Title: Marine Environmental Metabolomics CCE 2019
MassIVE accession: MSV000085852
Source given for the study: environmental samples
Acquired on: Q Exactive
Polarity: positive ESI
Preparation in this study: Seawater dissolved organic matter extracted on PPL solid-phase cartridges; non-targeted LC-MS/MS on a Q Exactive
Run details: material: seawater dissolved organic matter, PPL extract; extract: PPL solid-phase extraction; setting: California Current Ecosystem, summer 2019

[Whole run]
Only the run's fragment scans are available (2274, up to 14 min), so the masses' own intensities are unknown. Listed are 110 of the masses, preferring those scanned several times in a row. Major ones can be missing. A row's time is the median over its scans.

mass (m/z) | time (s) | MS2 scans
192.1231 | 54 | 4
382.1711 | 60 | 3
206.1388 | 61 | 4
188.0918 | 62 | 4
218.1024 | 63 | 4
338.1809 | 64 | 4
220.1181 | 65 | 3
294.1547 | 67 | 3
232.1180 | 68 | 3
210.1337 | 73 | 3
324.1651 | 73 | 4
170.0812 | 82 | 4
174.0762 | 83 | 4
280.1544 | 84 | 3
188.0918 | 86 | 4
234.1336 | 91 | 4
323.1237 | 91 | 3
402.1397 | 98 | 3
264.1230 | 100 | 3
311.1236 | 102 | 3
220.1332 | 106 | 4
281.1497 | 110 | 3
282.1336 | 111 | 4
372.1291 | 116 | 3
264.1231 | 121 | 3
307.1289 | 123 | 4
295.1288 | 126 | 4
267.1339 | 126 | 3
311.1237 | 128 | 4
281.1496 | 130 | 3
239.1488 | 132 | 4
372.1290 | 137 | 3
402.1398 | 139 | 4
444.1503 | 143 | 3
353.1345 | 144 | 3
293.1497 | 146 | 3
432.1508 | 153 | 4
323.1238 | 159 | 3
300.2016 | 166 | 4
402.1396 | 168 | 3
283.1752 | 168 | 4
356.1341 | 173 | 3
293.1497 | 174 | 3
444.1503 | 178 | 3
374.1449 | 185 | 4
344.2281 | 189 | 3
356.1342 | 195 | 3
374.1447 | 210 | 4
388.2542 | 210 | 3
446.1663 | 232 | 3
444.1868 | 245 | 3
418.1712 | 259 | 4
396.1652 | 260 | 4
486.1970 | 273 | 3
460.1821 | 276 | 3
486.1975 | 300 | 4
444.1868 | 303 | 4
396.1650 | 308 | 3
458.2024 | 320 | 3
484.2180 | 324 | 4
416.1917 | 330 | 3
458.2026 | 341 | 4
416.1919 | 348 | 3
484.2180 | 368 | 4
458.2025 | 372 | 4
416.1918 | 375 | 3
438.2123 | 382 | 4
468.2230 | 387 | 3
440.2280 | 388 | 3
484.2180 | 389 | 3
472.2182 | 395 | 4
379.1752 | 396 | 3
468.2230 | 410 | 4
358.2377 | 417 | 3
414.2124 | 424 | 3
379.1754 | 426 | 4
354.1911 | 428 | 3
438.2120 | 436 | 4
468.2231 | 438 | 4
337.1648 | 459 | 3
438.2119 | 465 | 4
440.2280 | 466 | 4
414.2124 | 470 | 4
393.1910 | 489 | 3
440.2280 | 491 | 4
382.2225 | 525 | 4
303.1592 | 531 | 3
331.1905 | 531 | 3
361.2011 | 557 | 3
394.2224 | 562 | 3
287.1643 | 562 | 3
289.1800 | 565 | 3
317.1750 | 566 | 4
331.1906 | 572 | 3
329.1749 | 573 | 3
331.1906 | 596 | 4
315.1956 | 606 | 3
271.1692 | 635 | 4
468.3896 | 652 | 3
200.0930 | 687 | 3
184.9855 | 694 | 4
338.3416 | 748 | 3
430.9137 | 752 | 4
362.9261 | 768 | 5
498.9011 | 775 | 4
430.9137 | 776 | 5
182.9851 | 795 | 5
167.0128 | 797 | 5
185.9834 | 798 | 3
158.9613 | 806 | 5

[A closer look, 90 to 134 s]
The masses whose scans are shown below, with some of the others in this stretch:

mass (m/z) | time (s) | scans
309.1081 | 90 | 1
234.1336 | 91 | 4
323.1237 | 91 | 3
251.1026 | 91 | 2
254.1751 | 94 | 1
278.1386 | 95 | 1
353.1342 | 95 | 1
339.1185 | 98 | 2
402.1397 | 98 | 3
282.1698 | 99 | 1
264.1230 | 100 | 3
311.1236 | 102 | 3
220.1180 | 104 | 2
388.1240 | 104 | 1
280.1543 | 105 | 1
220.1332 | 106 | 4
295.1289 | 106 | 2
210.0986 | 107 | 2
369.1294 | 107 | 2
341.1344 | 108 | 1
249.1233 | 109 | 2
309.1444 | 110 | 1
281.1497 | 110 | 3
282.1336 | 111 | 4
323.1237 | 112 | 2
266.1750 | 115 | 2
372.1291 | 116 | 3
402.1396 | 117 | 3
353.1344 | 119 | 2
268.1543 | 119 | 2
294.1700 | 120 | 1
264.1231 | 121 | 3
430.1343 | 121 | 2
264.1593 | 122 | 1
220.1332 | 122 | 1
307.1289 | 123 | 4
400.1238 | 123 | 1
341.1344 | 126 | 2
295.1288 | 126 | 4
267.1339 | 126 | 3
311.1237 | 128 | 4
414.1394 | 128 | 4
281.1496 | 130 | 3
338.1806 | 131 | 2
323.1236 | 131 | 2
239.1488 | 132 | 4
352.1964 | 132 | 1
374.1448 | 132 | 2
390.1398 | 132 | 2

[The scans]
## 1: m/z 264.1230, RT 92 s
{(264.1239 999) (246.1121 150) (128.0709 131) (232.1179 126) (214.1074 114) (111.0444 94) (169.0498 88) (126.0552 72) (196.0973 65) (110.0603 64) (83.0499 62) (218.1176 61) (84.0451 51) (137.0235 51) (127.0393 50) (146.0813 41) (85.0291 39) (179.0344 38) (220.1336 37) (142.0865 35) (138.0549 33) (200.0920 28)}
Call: Neutral losses: CO2 to 220.1336, CH2O2 to 218.1176. Assigned ions: 214.1074 C10H16NO4+, 196.0973 C10H14NO3+, 169.0498 C8H9O4+, 128.0709 C6H10NO2+, 126.0552 C6H8NO2+, 111.0444 C6H7O2+. Composition C14H18NO4+; not identified further. Confidence 0.99.

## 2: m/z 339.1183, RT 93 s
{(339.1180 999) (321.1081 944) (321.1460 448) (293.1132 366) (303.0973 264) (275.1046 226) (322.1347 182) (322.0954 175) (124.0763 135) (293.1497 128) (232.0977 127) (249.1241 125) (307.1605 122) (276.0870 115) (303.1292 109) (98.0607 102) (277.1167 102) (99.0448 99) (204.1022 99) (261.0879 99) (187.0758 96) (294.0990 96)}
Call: Neutral losses: H2O to 321.1081, 2 H2O to 303.0973, CH3NO to 294.0990, CH2O2 to 293.1132. Peaks explained: 276.0870 C14H14NO5+, 275.1046 C14H15N2O4+, 249.1241 C13H17N2O3+, 232.0977 C13H14NO3+, 124.0763 C7H10NO+, 98.0607 C5H8NO+. C15H19N2O7+; most likely C15H18N2O7 as [M+H]+. No structure assigned.

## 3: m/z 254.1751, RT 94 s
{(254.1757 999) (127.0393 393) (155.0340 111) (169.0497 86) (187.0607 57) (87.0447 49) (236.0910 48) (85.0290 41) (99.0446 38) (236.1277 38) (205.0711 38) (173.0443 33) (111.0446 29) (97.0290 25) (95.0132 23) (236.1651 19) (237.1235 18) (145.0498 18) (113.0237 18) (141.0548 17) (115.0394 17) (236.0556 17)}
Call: Assigned ions: 127.0393 C6H7O3+, 99.0446 C5H7O2+, 87.0447 C4H7O2+, 85.0290 C4H5O2+. Ion formula probably C14H24NO3+. Confidence 0.65.

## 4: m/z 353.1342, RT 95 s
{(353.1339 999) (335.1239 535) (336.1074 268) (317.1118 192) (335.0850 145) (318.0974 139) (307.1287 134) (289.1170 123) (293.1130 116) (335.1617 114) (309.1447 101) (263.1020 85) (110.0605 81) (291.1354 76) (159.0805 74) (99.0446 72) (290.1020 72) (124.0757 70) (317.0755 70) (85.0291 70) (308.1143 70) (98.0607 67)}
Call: Neutral losses: H2O to 335.1239, H2O + NH3 to 318.0974, CH2O2 to 307.1287, C2H4O2 to 293.1130. Fragments: 291.1354 C15H19N2O4+, 159.0805 C11H11O+, 124.0757 C7H10NO+, 110.0605 C6H8NO+, 99.0446 C5H7O2+, 85.0291 C4H5O2+. Ion formula probably C16H21N2O7+.

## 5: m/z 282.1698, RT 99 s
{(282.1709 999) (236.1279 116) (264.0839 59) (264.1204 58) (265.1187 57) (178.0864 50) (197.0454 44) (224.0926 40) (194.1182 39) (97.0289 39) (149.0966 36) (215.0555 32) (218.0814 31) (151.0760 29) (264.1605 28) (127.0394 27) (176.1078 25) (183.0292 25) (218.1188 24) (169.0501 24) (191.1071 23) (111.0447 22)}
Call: Neutral losses: H2O to 264.1605, C2H6O to 236.1279, C3H9NO2 to 191.1071. Fragments: 224.0926 C11H14NO4+, 194.1182 C11H16NO2+, 178.0864 C10H12NO2+, 97.0289 C5H5O2+. C15H24NO4+; most likely C15H23NO4 as [M+H]+. No structure assigned.

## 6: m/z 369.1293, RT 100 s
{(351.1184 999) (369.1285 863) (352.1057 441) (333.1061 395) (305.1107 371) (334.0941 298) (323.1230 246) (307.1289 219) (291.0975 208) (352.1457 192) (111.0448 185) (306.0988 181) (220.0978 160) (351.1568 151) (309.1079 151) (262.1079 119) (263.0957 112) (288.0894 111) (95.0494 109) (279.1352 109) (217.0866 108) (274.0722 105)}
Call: Neutral losses: H2O + NH3 to 334.0941. Fragments with one fitting formula: 111.0448 C6H7O2+, 95.0494 C6H7O+.

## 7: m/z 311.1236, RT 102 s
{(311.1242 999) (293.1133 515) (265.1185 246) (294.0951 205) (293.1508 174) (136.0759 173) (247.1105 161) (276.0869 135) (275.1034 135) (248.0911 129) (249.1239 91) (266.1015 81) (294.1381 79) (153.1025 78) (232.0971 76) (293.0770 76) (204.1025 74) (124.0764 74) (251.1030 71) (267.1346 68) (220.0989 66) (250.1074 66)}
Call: Neutral losses: H2O to 293.1133, H2O + NH3 to 276.0869, 2 H2O to 275.1034, CH2O2 to 265.1185. Assigned ions: 276.0869 C14H14NO5+, 275.1034 C14H15N2O4+, 265.1185 C13H17N2O4+, 249.1239 C13H17N2O3+, 153.1025 C8H13N2O+, 136.0759 C8H10NO+. C14H19N2O6+; most likely C14H18N2O6 as [M+H]+. No structure assigned.

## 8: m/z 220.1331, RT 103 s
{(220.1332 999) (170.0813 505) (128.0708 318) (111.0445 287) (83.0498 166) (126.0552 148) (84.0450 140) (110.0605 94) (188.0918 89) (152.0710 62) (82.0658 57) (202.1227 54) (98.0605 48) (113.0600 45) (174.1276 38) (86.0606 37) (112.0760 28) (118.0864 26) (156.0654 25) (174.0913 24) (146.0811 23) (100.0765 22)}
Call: Neutral losses: H2O to 202.1227, C5H8 to 152.0710. Assigned ions: 128.0708 C6H10NO2+, 126.0552 C6H8NO2+, 111.0445 C6H7O2+, 83.0498 C5H7O+. C13H18NO2+; most likely C13H17NO2 as [M+H]+. No structure assigned. Confidence 0.76.

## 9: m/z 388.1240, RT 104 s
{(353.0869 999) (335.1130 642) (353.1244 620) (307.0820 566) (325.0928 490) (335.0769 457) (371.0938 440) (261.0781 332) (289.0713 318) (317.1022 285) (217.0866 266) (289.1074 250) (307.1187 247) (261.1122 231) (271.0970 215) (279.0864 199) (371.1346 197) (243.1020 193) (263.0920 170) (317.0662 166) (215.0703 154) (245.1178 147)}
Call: Fragments: 335.0769 C16H15O8+, 325.0928 C15H17O8+, 307.0820 C15H15O7+, 289.0713 C15H13O6+. C16H22NO10+; most likely C16H18O10 as [M+NH4]+. No structure assigned.

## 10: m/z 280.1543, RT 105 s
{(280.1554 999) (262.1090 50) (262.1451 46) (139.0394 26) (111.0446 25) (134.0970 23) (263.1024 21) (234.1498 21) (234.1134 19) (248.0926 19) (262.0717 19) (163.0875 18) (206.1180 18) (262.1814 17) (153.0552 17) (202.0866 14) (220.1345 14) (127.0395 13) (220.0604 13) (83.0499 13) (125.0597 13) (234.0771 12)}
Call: Neutral losses: H2O to 262.1451, CH2O2 to 234.1498, C2H6O to 234.1134, C6H10O4 to 134.0970. Fragments: 262.1451 C15H20NO3+, 139.0394 C7H7O3+, 111.0446 C6H7O2+. Composition C15H22NO4+; not identified further. Confidence 1.00.

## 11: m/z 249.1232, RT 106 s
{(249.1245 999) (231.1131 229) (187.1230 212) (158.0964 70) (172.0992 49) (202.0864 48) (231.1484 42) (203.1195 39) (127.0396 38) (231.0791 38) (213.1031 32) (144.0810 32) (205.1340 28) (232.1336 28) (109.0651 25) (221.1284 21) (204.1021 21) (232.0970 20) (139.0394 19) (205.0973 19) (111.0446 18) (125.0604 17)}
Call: Neutral losses: H2O to 231.1131, 2 H2O to 213.1031, CO2 to 205.1340, CH2O2 to 203.1195. Fragment formulas: 231.1131 C13H15N2O2+, 187.1230 C12H15N2+, 158.0964 C11H12N+. C13H17N2O3+; most likely C13H16N2O3 as [M+H]+. No structure assigned. Confidence 0.88.

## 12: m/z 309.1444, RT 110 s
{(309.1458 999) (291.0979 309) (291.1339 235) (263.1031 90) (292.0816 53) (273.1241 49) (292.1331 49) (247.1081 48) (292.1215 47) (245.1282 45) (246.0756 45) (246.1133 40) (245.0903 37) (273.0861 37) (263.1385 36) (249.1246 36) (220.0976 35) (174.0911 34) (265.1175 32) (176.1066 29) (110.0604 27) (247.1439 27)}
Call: Neutral losses: H2O to 291.1339, 2 H2O to 273.1241, C2H6O to 263.1031, CH2O2 + H2O to 245.1282. Ion formula probably C15H21N2O5+. This ion alone may not settle the call.

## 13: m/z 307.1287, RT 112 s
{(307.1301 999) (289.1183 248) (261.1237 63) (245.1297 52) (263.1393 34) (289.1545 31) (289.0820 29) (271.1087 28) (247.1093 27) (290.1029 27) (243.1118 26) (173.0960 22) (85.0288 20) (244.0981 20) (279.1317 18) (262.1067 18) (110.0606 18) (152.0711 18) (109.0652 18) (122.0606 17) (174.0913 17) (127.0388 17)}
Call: Neutral losses: H2O to 289.1183, 2 H2O to 271.1087, CO2 to 263.1393, CH2O2 to 261.1237. Fragment formulas: 263.1393 C14H19N2O3+, 261.1237 C14H17N2O3+, 245.1297 C14H17N2O2+. Composition C15H19N2O5+; not identified further.

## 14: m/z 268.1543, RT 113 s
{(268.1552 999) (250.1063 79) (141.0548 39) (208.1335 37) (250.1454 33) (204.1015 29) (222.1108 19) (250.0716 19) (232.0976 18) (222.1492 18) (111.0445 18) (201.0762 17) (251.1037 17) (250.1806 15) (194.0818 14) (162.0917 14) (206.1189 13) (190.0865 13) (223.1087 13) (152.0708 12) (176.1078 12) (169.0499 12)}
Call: Neutral losses: H2O to 250.1454, CH2O2 to 222.1492, C2H4O2 to 208.1335. Assigned ions: 250.1454 C14H20NO3+, 222.1492 C13H20NO2+, 208.1335 C12H18NO2+, 141.0548 C7H9O3+. C14H22NO4+; most likely C14H21NO4 as [M+H]+. No structure assigned. Confidence 0.79.

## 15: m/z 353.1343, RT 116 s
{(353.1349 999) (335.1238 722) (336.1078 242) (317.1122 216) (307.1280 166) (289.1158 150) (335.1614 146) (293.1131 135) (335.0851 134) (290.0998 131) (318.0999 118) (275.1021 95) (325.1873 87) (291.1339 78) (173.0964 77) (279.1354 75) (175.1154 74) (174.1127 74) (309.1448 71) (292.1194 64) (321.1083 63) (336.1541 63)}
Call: Neutral losses: C2H2O3 to 279.1354. Peaks explained: 309.1448 C15H21N2O5+, 279.1354 C14H19N2O4+, 174.1127 C8H16NO3+, 173.0964 C12H13O+. Ion formula probably C16H21N2O7+.

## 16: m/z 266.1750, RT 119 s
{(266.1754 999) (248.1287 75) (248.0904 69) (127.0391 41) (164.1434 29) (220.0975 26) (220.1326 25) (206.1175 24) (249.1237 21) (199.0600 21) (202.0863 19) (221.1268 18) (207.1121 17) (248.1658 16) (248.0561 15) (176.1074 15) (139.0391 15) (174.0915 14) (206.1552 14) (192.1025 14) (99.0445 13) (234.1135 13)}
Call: Neutral losses: H2O to 248.1658, C2H4O2 to 206.1552. Ion formula probably C15H24NO3+. A better scan would help confirm this.

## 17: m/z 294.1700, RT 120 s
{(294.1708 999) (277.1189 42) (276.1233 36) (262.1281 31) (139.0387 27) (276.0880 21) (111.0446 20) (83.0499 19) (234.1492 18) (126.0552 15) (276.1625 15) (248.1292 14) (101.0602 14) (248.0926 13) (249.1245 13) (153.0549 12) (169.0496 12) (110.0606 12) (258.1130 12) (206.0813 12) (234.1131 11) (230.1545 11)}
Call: Neutral losses: C2H6O to 248.1292, C2H4O2 to 234.1492, CH2O2 + H2O to 230.1545. Ion formula probably C16H24NO4+. A better scan would help confirm this. Confidence 0.78.

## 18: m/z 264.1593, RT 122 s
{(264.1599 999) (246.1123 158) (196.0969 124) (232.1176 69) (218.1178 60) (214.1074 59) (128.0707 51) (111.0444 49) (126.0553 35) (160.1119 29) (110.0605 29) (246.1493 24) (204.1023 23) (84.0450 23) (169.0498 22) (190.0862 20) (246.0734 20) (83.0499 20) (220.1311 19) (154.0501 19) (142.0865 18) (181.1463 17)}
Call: Neutral losses: H2O to 246.1493, C2H6O to 218.1178, C5H8 to 196.0969. Peaks explained: 218.1178 C13H16NO2+, 196.0969 C10H14NO3+, 128.0707 C6H10NO2+. Ion formula probably C15H22NO3+. Confidence 0.89.

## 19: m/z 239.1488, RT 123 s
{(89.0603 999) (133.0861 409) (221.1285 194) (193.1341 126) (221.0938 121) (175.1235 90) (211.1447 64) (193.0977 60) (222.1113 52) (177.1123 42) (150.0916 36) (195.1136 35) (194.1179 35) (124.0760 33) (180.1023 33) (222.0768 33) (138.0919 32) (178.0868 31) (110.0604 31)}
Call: Fragments with one fitting formula: 133.0861 C6H13O3+, 89.0603 C4H9O2+. Often a marker: 133.0861 (polyethylene glycol unit), 89.0603 (polyethylene glycol unit); isomers are possible. Candidate ion formulas, none certain: C10H23O6+ 0.48. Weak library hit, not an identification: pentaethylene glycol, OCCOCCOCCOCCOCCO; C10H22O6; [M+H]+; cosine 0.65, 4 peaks.

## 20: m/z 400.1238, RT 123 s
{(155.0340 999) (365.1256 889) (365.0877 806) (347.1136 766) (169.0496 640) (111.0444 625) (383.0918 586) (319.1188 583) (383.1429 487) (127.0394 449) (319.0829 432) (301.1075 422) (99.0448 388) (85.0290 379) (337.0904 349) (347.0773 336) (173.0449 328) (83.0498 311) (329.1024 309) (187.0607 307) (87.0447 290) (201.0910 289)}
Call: Neutral losses: H2O + NH3 to 365.0877. Fragment formulas: 365.0877 C17H17O9+, 169.0496 C8H9O4+, 155.0340 C7H7O4+, 111.0444 C6H7O2+. Ion formula probably C17H22NO10+. Confidence 0.76.

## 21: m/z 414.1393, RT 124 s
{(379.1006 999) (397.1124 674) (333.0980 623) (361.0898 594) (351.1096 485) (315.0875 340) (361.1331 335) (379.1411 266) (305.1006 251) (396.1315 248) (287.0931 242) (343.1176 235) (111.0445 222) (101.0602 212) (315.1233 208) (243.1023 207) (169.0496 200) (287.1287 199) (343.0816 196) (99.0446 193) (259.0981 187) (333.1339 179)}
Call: Assigned ions: 396.1315 C18H22NO9+, 351.1096 C17H19O8+, 333.0980 C17H17O7+, 315.0875 C17H15O6+. Composition C18H24NO10+; not identified further. Confidence 0.96.

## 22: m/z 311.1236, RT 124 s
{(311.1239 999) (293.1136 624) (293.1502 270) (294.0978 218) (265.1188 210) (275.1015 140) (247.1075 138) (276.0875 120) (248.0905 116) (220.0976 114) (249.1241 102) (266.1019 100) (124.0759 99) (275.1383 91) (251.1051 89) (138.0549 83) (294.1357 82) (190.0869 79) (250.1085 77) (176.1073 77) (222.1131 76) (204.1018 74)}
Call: Neutral losses: NH3 to 294.0978, H2O to 293.1136, CH2O2 to 265.1188, CH2O2 + H2O to 247.1075. C14H19N2O6+; most likely C14H18N2O6 as [M+H]+. No structure assigned. Confidence 0.86.

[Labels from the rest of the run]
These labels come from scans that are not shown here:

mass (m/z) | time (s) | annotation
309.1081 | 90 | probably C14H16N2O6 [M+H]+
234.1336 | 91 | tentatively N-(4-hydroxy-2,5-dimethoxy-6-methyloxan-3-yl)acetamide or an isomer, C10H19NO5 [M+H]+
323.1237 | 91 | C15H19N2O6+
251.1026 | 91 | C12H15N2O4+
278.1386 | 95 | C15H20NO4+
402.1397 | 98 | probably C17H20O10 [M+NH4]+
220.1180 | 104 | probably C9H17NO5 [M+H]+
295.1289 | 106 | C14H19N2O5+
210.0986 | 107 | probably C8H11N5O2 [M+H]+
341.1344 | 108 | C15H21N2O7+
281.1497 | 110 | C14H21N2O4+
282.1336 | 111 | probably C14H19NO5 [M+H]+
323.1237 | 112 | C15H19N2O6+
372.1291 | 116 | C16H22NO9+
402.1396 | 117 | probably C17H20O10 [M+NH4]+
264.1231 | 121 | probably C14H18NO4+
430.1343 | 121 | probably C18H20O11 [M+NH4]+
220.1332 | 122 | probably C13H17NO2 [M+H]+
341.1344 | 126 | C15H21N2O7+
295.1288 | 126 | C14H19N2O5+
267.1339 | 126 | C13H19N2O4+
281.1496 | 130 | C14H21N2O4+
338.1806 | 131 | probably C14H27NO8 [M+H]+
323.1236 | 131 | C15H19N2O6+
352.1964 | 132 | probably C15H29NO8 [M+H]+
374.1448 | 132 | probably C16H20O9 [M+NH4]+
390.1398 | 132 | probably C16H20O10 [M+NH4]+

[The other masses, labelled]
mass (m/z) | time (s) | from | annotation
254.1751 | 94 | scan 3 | tentatively C14H24NO3+
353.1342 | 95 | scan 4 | tentatively C16H21N2O7+
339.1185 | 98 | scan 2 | probably C15H18N2O7 [M+H]+
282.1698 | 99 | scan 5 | probably C15H23NO4 [M+H]+
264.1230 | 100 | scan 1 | C14H18NO4+
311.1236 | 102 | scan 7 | probably C14H18N2O6 [M+H]+
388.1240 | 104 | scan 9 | probably C16H18O10 [M+NH4]+
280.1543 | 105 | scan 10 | C15H22NO4+
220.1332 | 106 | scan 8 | probably C13H17NO2 [M+H]+
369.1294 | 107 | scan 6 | unknown
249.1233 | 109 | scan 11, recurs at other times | probably C13H16N2O3 [M+H]+ (perhaps background, or a peak's tail)
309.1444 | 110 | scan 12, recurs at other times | tentatively C15H21N2O5+ (perhaps background, or a peak's tail)
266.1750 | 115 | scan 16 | tentatively C15H24NO3+
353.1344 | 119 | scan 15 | tentatively C16H21N2O7+
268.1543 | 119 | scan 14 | probably C14H21NO4 [M+H]+
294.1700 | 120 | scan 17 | tentatively C16H24NO4+
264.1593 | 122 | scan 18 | tentatively C15H22NO3+
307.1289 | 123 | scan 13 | probably C15H19N2O5+
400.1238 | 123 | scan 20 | tentatively C17H22NO10+
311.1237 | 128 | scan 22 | probably C14H18N2O6 [M+H]+
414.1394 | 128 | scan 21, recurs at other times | C18H24NO10+ (perhaps background, or a peak's tail)
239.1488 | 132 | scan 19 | unknown